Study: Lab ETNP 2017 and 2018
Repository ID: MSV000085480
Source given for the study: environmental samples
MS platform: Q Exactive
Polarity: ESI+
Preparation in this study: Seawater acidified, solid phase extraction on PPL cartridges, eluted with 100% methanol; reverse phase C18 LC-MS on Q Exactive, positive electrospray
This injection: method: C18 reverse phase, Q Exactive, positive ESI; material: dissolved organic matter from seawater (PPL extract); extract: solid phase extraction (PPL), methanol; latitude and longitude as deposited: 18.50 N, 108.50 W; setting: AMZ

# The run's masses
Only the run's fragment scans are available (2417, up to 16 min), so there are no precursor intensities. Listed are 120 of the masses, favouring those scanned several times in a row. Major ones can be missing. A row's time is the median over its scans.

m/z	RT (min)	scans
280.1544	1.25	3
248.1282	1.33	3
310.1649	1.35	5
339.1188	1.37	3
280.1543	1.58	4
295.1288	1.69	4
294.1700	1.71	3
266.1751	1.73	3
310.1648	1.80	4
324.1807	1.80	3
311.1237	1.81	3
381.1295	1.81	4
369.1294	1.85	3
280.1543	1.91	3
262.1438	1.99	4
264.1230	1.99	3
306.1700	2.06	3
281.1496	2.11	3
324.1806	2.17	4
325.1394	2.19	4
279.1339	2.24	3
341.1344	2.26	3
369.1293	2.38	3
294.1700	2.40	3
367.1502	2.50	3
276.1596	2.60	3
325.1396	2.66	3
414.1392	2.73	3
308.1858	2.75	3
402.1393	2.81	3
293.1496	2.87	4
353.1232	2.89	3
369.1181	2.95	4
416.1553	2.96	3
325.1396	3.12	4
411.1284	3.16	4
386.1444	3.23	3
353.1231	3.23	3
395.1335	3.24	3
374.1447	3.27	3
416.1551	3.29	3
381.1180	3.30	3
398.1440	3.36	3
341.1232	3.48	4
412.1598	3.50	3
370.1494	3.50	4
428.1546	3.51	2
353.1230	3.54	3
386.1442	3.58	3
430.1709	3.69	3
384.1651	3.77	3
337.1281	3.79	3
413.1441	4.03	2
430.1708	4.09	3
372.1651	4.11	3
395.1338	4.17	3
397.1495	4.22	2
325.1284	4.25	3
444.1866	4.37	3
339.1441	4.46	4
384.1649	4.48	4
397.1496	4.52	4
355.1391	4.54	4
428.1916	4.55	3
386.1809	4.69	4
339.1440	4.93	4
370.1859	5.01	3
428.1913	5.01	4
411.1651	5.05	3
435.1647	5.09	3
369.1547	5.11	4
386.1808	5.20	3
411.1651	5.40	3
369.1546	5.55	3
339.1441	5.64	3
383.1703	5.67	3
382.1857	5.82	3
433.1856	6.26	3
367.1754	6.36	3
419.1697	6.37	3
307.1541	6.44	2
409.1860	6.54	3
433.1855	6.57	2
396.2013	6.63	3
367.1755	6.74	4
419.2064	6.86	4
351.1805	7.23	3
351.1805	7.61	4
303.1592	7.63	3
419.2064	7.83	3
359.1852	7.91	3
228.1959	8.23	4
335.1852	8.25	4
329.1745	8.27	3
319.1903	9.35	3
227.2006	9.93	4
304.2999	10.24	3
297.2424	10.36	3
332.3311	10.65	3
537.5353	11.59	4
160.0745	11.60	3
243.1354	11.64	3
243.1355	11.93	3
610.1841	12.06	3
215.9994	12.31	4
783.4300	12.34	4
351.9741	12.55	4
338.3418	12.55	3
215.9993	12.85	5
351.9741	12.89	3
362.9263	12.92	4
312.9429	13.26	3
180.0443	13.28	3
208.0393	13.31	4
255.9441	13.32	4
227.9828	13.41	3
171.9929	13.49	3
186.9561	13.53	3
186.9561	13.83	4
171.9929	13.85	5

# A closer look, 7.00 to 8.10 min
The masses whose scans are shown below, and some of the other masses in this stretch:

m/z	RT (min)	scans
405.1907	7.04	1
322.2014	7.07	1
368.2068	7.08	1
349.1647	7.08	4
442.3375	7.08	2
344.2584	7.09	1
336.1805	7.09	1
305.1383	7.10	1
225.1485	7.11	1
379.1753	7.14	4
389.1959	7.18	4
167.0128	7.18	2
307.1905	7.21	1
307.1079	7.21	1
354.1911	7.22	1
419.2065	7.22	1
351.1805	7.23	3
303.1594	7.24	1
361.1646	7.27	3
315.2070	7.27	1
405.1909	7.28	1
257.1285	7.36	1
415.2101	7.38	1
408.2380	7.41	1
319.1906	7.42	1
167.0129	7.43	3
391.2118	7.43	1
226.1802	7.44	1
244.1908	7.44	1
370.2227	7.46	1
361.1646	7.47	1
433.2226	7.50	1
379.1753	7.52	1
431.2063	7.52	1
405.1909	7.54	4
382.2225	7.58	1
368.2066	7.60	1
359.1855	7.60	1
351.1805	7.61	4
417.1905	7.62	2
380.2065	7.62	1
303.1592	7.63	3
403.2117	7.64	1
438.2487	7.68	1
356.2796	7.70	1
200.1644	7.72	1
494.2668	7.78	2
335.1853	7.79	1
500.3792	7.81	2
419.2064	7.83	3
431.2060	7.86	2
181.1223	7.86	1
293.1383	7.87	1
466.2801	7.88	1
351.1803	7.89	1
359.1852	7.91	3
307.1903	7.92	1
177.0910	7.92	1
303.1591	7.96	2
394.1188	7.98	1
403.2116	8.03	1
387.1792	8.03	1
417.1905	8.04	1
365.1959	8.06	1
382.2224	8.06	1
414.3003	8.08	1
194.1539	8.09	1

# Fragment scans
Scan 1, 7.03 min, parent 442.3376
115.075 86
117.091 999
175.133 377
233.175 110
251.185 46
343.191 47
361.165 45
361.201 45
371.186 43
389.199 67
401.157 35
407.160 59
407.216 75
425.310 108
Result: [M+NH4]+ of C21H44O8, probably PPG (7), CC(O)COC(C)COC(C)COC(C)COC(C)COC(C)COC(C)CO. Class: Organooxygen compounds.
Possible structures for C21H44O8 [M+NH4]+ (probability):
  PPG (7), CC(O)COC(C)COC(C)COC(C)COC(C)COC(C)COC(C)CO (0.72)
  CC(O)COCC(C)OCC(C)OCC(C)OCC(C)OCC(C)OCC(C)O (0.04)
  other (0.24)
Peaks:
  m/z 115.075 C6H11O2+
  m/z 117.091 C6H13O2+
  m/z 175.133 C9H19O3+
  m/z 233.175 C12H25O4+
  m/z 251.185 C12H27O5+
  m/z 425.310 C21H45O8+ loss of NH3

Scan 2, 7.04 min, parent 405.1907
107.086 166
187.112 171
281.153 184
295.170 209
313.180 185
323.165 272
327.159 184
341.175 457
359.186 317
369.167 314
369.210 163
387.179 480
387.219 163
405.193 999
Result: Ion C22H29O7+, likely [M+H]+ of C22H28O7; structure open.
Peaks:
  m/z 107.086 C8H11+
  m/z 187.112 C13H15O+
  m/z 281.153 C19H21O2+
  m/z 295.170 C20H23O2+
  m/z 313.180 C20H25O3+ loss of C2H4O4
  m/z 323.165 C21H23O3+
  m/z 327.159 C20H23O4+ loss of C2H6O3
  m/z 341.175 C21H25O4+ loss of CH2O2 + H2O
  m/z 359.186 C21H27O5+ loss of CH2O2
  m/z 405.193 C22H29O7+ (precursor)

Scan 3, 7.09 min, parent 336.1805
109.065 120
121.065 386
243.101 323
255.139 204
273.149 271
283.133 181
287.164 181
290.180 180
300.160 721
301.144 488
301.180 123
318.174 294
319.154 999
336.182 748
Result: Ion formula C18H26NO5+; adduct and structure open.
Peaks:
  m/z 109.065 C7H9O+
  m/z 121.065 C8H9O+
  m/z 243.101 C15H15O3+
  m/z 255.139 C17H19O2+
  m/z 273.149 C17H21O3+ loss of CH5NO2
  m/z 283.133 C18H19O3+ loss of 2 H2O + NH3
  m/z 300.160 C18H22NO3+ loss of 2 H2O
  m/z 301.144 C18H21O4+ loss of H2O + NH3
  m/z 319.154 C18H23O5+ loss of NH3
  m/z 336.182 C18H26NO5+ (precursor)

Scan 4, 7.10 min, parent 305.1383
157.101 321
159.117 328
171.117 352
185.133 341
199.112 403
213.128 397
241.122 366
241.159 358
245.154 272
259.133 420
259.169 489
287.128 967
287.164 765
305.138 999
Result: Ion formula C17H21O5+; adduct and structure open. May be an in-source fragment.
Peaks:
  m/z 157.101 C12H13+
  m/z 159.117 C12H15+
  m/z 171.117 C13H15+
  m/z 185.133 C14H17+
  m/z 199.112 C14H15O+
  m/z 213.128 C15H17O+ loss of C2H4O4
  m/z 241.122 C16H17O2+ loss of CH2O2 + H2O
  m/z 259.133 C16H19O3+ loss of CH2O2
  m/z 287.128 C17H19O4+ loss of H2O
  m/z 305.138 C17H21O5+ (precursor)

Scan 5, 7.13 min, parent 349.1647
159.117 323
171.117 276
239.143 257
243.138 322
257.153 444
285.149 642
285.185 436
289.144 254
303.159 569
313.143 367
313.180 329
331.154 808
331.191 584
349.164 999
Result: Ion C19H25O6+, likely [M+H]+ of C19H24O6; structure open.
Peaks:
  m/z 159.117 C12H15+
  m/z 171.117 C13H15+
  m/z 239.143 C17H19O+
  m/z 243.138 C16H19O2+
  m/z 257.153 C17H21O2+ loss of C2H4O4
  m/z 285.149 C18H21O3+ loss of CH2O2 + H2O
  m/z 289.144 C17H21O4+ loss of C2H4O2
  m/z 303.159 C18H23O4+ loss of CH2O2
  m/z 313.143 C19H21O4+ loss of 2 H2O
  m/z 331.154 C19H23O5+ loss of H2O
  m/z 349.164 C19H25O6+ (precursor)

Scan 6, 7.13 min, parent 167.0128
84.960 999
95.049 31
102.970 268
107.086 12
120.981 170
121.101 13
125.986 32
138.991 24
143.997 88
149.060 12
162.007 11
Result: Likely inorganic or metal-containing ion.

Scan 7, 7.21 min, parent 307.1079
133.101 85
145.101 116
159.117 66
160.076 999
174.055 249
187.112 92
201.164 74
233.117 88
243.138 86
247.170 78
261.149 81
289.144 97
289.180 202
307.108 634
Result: Ion C18H15N2O3+, likely [M+H]+ of C18H14N2O3; structure open. Class: Isoindoles and derivatives.
Possible structures for C18H14N2O3 [M+H]+ (probability):
  2-[2-(3-oxo-1H-isoindol-2-yl)ethyl]isoindole-1,3-dione, O=C1c2ccccc2CN1CCN1C(=O)c2ccccc2C1=O (0.12)
  O=C1c2ccccc2C(=O)N1CCc1c[nH]c2ccc(O)cc12 (0.07)
  other (0.81)
Peaks:
  m/z 160.076 C10H10NO+
  m/z 174.055 C10H8NO2+
  m/z 307.108 C18H15N2O3+ (precursor)

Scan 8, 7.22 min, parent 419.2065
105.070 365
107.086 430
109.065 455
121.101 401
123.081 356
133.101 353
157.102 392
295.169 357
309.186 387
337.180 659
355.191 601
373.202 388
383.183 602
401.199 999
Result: Ion C23H31O7+, likely [M+H]+ of C23H30O7; structure open.
Peaks:
  m/z 105.070 C8H9+
  m/z 107.086 C8H11+
  m/z 109.065 C7H9O+
  m/z 121.101 C9H13+
  m/z 123.081 C8H11O+
  m/z 133.101 C10H13+
  m/z 157.102 C12H13+
  m/z 295.169 C20H23O2+
  m/z 309.186 C21H25O2+
  m/z 337.180 C22H25O3+
  m/z 355.191 C22H27O4+ loss of CH2O2 + H2O
  m/z 373.202 C22H29O5+ loss of CH2O2

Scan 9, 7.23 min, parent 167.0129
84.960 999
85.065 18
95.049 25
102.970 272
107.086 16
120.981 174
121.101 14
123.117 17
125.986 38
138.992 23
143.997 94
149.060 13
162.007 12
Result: Likely inorganic or metal-containing ion.

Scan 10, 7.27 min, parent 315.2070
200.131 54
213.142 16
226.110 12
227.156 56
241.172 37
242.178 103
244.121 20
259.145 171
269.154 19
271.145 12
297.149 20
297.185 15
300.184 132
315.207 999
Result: Ion formula C19H27N2O2+; adduct and structure open.
Peaks:
  m/z 200.131 C13H16N2+•
  m/z 242.178 C16H22N2+•
  m/z 244.121 C14H16N2O2+•
  m/z 259.145 C15H19N2O2+ loss of C4H8
  m/z 269.154 C18H21O2+ loss of CH6N2
  m/z 271.145 C16H19N2O2+ loss of C3H8
  m/z 300.184 C18H24N2O2+•
  m/z 315.207 C19H27N2O2+ (precursor)

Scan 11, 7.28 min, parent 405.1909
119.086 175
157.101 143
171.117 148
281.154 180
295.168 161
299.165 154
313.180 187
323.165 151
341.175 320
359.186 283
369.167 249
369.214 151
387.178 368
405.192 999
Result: Ion C22H29O7+, likely [M+H]+ of C22H28O7; structure open.
Peaks:
  m/z 119.086 C9H11+
  m/z 157.101 C12H13+
  m/z 171.117 C13H15+
  m/z 281.154 C19H21O2+
  m/z 299.165 C19H23O3+
  m/z 313.180 C20H25O3+ loss of C2H4O4
  m/z 323.165 C21H23O3+
  m/z 341.175 C21H25O4+ loss of CH2O2 + H2O
  m/z 359.186 C21H27O5+ loss of CH2O2
  m/z 405.192 C22H29O7+ (precursor)

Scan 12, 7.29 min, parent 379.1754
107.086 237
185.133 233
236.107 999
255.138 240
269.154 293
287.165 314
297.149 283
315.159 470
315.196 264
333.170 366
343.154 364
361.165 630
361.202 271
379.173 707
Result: Mass differences fit H2O to 361.165, 2 H2O to 343.154, CH2O2 to 333.170, CH2O2 + H2O to 315.159. Small ions: 107.086 C8H11+. No confident formula. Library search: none.

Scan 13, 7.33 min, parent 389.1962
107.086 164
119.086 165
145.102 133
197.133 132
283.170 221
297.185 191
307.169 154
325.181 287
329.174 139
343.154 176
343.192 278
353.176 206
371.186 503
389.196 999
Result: Ion C22H29O6+, likely [M+H]+ of C22H28O6; structure open.
Peaks:
  m/z 107.086 C8H11+
  m/z 119.086 C9H11+
  m/z 145.102 C11H13+
  m/z 197.133 C15H17+
  m/z 283.170 C19H23O2+
  m/z 297.185 C20H25O2+ loss of C2H4O4
  m/z 307.169 C21H23O2+
  m/z 325.181 C21H25O3+ loss of CH2O2 + H2O
  m/z 329.174 C20H25O4+ loss of C2H4O2
  m/z 343.154 C20H23O5+ loss of C2H6O
  m/z 353.176 C22H25O4+ loss of 2 H2O
  m/z 371.186 C22H27O5+ loss of H2O
  m/z 389.196 C22H29O6+ (precursor)

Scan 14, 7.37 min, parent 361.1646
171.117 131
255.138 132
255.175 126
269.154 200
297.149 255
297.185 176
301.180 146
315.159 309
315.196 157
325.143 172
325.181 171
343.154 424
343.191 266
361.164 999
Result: Tentative composition C20H25O6+.
Peaks:
  m/z 171.117 C13H15+
  m/z 255.138 C17H19O2+
  m/z 255.175 C18H23O+
  m/z 269.154 C18H21O2+ loss of C2H4O4
  m/z 297.149 C19H21O3+ loss of CH2O2 + H2O
  m/z 315.159 C19H23O4+ loss of CH2O2
  m/z 325.143 C20H21O4+ loss of 2 H2O
  m/z 343.154 C20H23O5+ loss of H2O
  m/z 361.164 C20H25O6+ (precursor)

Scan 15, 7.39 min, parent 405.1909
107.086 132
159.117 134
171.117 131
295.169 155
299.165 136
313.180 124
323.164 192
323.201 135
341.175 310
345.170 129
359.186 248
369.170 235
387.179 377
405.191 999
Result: Ion C22H29O7+, likely [M+H]+ of C22H28O7; structure open.
Peaks:
  m/z 107.086 C8H11+
  m/z 159.117 C12H15+
  m/z 171.117 C13H15+
  m/z 295.169 C20H23O2+
  m/z 299.165 C19H23O3+
  m/z 313.180 C20H25O3+ loss of C2H4O4
  m/z 323.164 C21H23O3+
  m/z 341.175 C21H25O4+ loss of CH2O2 + H2O
  m/z 345.170 C20H25O5+ loss of C2H4O2
  m/z 359.186 C21H27O5+ loss of CH2O2
  m/z 369.170 C22H25O5+ loss of 2 H2O
  m/z 405.191 C22H29O7+ (precursor)

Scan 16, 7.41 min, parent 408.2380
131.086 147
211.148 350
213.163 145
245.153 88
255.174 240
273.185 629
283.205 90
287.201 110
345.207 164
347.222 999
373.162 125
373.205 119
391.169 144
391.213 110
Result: Ion formula C22H34NO6+; adduct and structure open.
Peaks:
  m/z 131.086 C10H11+
  m/z 211.148 C16H19+
  m/z 213.163 C16H21+
  m/z 245.153 C16H21O2+
  m/z 255.174 C18H23O+
  m/z 273.185 C18H25O2+
  m/z 283.205 C20H27O+
  m/z 287.201 C19H27O2+
  m/z 345.207 C21H29O4+ loss of CH5NO2
  m/z 347.222 C21H31O4+ loss of CH3NO2
  m/z 391.213 C22H31O6+ loss of NH3

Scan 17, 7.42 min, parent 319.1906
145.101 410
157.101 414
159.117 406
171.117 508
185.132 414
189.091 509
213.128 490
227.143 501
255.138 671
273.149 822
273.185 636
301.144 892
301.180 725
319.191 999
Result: Ion formula C19H27O4+; adduct and structure open.
Peaks:
  m/z 145.101 C11H13+
  m/z 157.101 C12H13+
  m/z 159.117 C12H15+
  m/z 171.117 C13H15+
  m/z 185.132 C14H17+
  m/z 189.091 C12H13O2+
  m/z 213.128 C15H17O+
  m/z 227.143 C16H19O+ loss of C3H8O3
  m/z 255.138 C17H19O2+
  m/z 273.149 C17H21O3+ loss of C2H6O
  m/z 273.185 C18H25O2+ loss of CH2O2
  m/z 301.180 C19H25O3+ loss of H2O
  m/z 319.191 C19H27O4+ (precursor)

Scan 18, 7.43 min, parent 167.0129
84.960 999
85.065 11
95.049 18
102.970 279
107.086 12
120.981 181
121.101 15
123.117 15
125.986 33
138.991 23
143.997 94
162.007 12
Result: Likely inorganic or metal-containing ion.

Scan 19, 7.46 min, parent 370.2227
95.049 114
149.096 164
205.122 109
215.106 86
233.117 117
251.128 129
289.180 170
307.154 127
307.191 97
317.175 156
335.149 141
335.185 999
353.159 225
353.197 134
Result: Ion C19H32NO6+, likely [M+NH4]+ of C19H28O6; structure open.
Peaks:
  m/z 95.049 C6H7O+
  m/z 149.096 C10H13O+
  m/z 205.122 C13H17O2+
  m/z 251.128 C14H19O4+
  m/z 289.180 C18H25O3+
  m/z 307.154 C17H23O5+
  m/z 307.191 C18H27O4+ loss of CH5NO2
  m/z 317.175 C19H25O4+ loss of 2 H2O + NH3
  m/z 335.185 C19H27O5+ loss of H2O + NH3
  m/z 353.197 C19H29O6+ loss of NH3

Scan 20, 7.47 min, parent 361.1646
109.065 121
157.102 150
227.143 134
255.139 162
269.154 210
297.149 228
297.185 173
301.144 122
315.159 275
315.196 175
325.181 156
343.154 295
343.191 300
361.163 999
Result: Ion C20H25O6+, likely [M+H]+ of C20H24O6; structure open.
Peaks:
  m/z 109.065 C7H9O+
  m/z 157.102 C12H13+
  m/z 227.143 C16H19O+
  m/z 255.139 C17H19O2+
  m/z 269.154 C18H21O2+ loss of C2H4O4
  m/z 297.149 C19H21O3+ loss of CH2O2 + H2O
  m/z 301.144 C18H21O4+ loss of C2H4O2
  m/z 315.159 C19H23O4+ loss of CH2O2
  m/z 343.154 C20H23O5+ loss of H2O
  m/z 361.163 C20H25O6+ (precursor)

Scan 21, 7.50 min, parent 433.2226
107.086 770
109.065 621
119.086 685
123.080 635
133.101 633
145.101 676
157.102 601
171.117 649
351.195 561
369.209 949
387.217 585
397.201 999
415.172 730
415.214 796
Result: Ion formula C24H33O7+; adduct and structure open. A better scan would help confirm this.
Peaks:
  m/z 107.086 C8H11+
  m/z 109.065 C7H9O+
  m/z 119.086 C9H11+
  m/z 123.080 C8H11O+
  m/z 133.101 C10H13+
  m/z 145.101 C11H13+
  m/z 157.102 C12H13+
  m/z 171.117 C13H15+
  m/z 351.195 C23H27O3+
  m/z 387.217 C23H31O5+ loss of CH2O2
  m/z 397.201 C24H29O5+ loss of 2 H2O

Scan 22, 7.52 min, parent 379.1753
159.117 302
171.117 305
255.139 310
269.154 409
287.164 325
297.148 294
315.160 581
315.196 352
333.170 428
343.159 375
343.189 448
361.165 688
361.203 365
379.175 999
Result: Ion C20H27O7+, likely [M+H]+ of C20H26O7; structure open.
Peaks:
  m/z 159.117 C12H15+
  m/z 171.117 C13H15+
  m/z 255.139 C17H19O2+
  m/z 269.154 C18H21O2+
  m/z 287.164 C18H23O3+ loss of C2H4O4
  m/z 297.148 C19H21O3+
  m/z 315.160 C19H23O4+ loss of CH2O2 + H2O
  m/z 333.170 C19H25O5+ loss of CH2O2
  m/z 361.165 C20H25O6+ loss of H2O
  m/z 379.175 C20H27O7+ (precursor)

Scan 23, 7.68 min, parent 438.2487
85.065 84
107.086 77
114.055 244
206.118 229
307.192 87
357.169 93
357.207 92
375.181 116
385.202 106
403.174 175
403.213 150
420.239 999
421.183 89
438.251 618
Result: Tentative composition C23H36NO7+.
Peaks:
  m/z 85.065 C5H9O+
  m/z 107.086 C8H11+
  m/z 114.055 C5H8NO2+
  m/z 206.118 C12H16NO2+
  m/z 357.169 C21H25O5+
  m/z 357.207 C22H29O4+
  m/z 375.181 C21H27O6+
  m/z 385.202 C23H29O5+ loss of 2 H2O + NH3
  m/z 403.213 C23H31O6+ loss of H2O + NH3
  m/z 420.239 C23H34NO6+ loss of H2O
  m/z 438.251 C23H36NO7+ (precursor)

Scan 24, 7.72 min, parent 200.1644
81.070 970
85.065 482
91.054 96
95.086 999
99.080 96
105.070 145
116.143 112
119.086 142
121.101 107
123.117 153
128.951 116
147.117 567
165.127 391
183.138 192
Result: Ion formula C11H22NO2+; adduct and structure open.
Peaks:
  m/z 81.070 C6H9+
  m/z 85.065 C5H9O+
  m/z 91.054 C7H7+
  m/z 95.086 C7H11+
  m/z 99.080 C6H11O+
  m/z 105.070 C8H9+
  m/z 116.143 C7H18N+ loss of C4H4O2
  m/z 119.086 C9H11+
  m/z 121.101 C9H13+
  m/z 123.117 C9H15+ loss of C2H7NO2
  m/z 147.117 C11H15+ loss of 2 H2O + NH3
  m/z 165.127 C11H17O+ loss of H2O + NH3
  m/z 183.138 C11H19O2+ loss of NH3

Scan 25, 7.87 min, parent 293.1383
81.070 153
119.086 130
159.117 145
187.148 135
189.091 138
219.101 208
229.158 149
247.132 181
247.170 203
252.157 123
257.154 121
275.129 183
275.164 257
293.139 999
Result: Ion formula C16H21O5+; adduct and structure open.
Peaks:
  m/z 81.070 C6H9+
  m/z 119.086 C9H11+
  m/z 159.117 C12H15+
  m/z 187.148 C14H19+
  m/z 189.091 C12H13O2+
  m/z 219.101 C13H15O3+ loss of C3H6O2
  m/z 247.132 C15H19O3+ loss of CH2O2
  m/z 275.129 C16H19O4+ loss of H2O
  m/z 293.139 C16H21O5+ (precursor)

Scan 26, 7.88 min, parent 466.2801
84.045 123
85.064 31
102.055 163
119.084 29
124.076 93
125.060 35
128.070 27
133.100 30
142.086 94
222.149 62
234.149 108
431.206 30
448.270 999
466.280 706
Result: Ion formula C25H40NO7+; adduct and structure open.
Peaks:
  m/z 84.045 C4H6NO+
  m/z 102.055 C4H8NO2+
  m/z 124.076 C7H10NO+
  m/z 142.086 C7H12NO2+
  m/z 222.149 C13H20NO2+
  m/z 234.149 C14H20NO2+
  m/z 448.270 C25H38NO6+ loss of H2O
  m/z 466.280 C25H40NO7+ (precursor)

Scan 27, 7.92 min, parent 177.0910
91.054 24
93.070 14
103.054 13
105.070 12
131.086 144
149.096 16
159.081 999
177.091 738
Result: Ion formula C11H13O2+; adduct and structure open.
Peaks:
  m/z 131.086 C10H11+ loss of CH2O2
  m/z 159.081 C11H11O+ loss of H2O
  m/z 177.091 C11H13O2+ (precursor)

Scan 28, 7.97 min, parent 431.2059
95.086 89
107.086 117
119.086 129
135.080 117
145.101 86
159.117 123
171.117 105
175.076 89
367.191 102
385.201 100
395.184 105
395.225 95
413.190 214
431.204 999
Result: Tentative composition C24H31O7+.
Peaks:
  m/z 95.086 C7H11+
  m/z 107.086 C8H11+
  m/z 119.086 C9H11+
  m/z 135.080 C9H11O+
  m/z 145.101 C11H13+
  m/z 159.117 C12H15+
  m/z 171.117 C13H15+
  m/z 175.076 C11H11O2+
  m/z 367.191 C23H27O4+ loss of CH2O2 + H2O
  m/z 385.201 C23H29O5+ loss of CH2O2
  m/z 431.204 C24H31O7+ (precursor)

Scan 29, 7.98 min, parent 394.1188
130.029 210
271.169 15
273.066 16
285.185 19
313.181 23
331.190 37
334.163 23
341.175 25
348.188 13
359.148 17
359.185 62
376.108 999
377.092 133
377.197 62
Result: Ion C24H16N3O3+, likely [M+H]+ of C24H15N3O3; structure open.
Peaks:
  m/z 376.108 C24H14N3O2+ loss of H2O
  m/z 377.092 C24H13N2O3+ loss of NH3

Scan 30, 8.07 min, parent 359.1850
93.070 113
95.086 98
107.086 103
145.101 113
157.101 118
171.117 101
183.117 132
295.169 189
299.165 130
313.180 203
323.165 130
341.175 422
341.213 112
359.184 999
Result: Ion formula C21H27O5+; adduct and structure open.
Peaks:
  m/z 93.070 C7H9+
  m/z 95.086 C7H11+
  m/z 107.086 C8H11+
  m/z 145.101 C11H13+
  m/z 157.101 C12H13+
  m/z 171.117 C13H15+
  m/z 183.117 C14H15+
  m/z 295.169 C20H23O2+ loss of CH2O2 + H2O
  m/z 299.165 C19H23O3+ loss of C2H4O2
  m/z 313.180 C20H25O3+ loss of CH2O2
  m/z 323.165 C21H23O3+ loss of 2 H2O
  m/z 341.175 C21H25O4+ loss of H2O
  m/z 359.184 C21H27O5+ (precursor)

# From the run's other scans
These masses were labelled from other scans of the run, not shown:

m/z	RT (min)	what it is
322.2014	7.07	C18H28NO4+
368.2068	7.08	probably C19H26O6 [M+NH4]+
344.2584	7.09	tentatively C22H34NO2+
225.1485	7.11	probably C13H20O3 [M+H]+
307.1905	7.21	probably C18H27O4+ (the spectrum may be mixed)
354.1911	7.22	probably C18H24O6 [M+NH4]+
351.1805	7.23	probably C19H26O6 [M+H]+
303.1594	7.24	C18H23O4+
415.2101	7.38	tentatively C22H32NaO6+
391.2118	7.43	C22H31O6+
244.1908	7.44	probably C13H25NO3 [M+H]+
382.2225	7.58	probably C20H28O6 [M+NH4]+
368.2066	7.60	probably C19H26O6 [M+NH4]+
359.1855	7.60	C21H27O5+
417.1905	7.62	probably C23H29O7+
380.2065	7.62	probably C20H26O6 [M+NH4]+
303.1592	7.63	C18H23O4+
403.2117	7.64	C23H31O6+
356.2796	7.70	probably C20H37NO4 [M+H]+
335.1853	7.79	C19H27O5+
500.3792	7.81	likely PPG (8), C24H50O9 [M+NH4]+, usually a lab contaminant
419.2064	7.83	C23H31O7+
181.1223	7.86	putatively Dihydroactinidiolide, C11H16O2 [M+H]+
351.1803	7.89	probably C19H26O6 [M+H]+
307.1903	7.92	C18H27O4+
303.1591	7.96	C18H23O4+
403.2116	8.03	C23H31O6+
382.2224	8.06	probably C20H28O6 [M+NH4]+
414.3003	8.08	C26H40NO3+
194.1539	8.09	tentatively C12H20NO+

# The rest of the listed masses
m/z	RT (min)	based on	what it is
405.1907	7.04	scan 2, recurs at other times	probably C22H28O7 [M+H]+ (perhaps background, or a peak's tail)
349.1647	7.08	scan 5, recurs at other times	probably C19H24O6 [M+H]+ (perhaps background, or a peak's tail)
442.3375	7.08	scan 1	likely PPG (7), C21H44O8 [M+NH4]+, usually a lab contaminant
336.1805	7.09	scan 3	C18H26NO5+
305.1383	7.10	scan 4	probably C17H21O5+
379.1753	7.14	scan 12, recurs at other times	not assigned (perhaps background, or a peak's tail)
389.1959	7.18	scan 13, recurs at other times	probably C22H28O6 [M+H]+ (perhaps background, or a peak's tail)
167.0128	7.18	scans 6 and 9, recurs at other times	probably an inorganic or metal-containing ion (perhaps background, or a peak's tail)
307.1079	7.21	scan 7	probably C18H14N2O3 [M+H]+
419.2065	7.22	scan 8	probably C23H30O7 [M+H]+
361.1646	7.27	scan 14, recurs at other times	tentatively C20H25O6+ (perhaps background, or a peak's tail)
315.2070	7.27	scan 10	C19H27N2O2+
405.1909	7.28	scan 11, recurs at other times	probably C22H28O7 [M+H]+ (perhaps background, or a peak's tail)
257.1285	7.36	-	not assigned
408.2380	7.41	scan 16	C22H34NO6+
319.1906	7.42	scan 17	C19H27O4+
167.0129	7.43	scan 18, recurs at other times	probably an inorganic or metal-containing ion (perhaps background, or a peak's tail)
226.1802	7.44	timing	probably [M+H-H2O]+ of the molecule that gives 244.1908 (C13H25NO3)
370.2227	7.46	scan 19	probably C19H28O6 [M+NH4]+
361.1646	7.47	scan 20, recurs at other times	probably C20H24O6 [M+H]+ (perhaps background, or a peak's tail)
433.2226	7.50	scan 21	probably C24H33O7+
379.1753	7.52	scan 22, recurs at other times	probably C20H26O7 [M+H]+ (perhaps background, or a peak's tail)
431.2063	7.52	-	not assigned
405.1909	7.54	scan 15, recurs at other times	probably C22H28O7 [M+H]+ (perhaps background, or a peak's tail)
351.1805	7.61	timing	probably [M+H]+ of the molecule that gives 368.2066 (C19H26O6)
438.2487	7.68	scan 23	tentatively C23H36NO7+
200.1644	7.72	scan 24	C11H22NO2+
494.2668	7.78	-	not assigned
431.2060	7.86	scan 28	tentatively C24H31O7+
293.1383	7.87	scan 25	C16H21O5+
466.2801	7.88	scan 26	C25H40NO7+
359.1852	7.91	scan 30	C21H27O5+
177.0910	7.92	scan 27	C11H13O2+
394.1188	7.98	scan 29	probably C24H15N3O3 [M+H]+
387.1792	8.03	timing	probably [M+Na]+ of the molecule that gives 382.2224 (C20H28O6)
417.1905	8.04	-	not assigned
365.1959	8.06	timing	probably [M+H]+ of the molecule that gives 382.2224 (C20H28O6)

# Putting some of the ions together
- At 7.44 min, 2 masses probably come from one molecule, C13H25NO3: 244.1908 [M+H]+ and 226.1802 [M+H-H2O]+.
- At 7.60 min, 2 masses probably come from one molecule, C19H26O6: 368.2066 [M+NH4]+ and 351.1805 [M+H]+.
- At 8.06 min, 3 masses probably come from one molecule, C20H28O6: 382.2224 [M+NH4]+, 365.1959 [M+H]+ and 387.1792 [M+Na]+.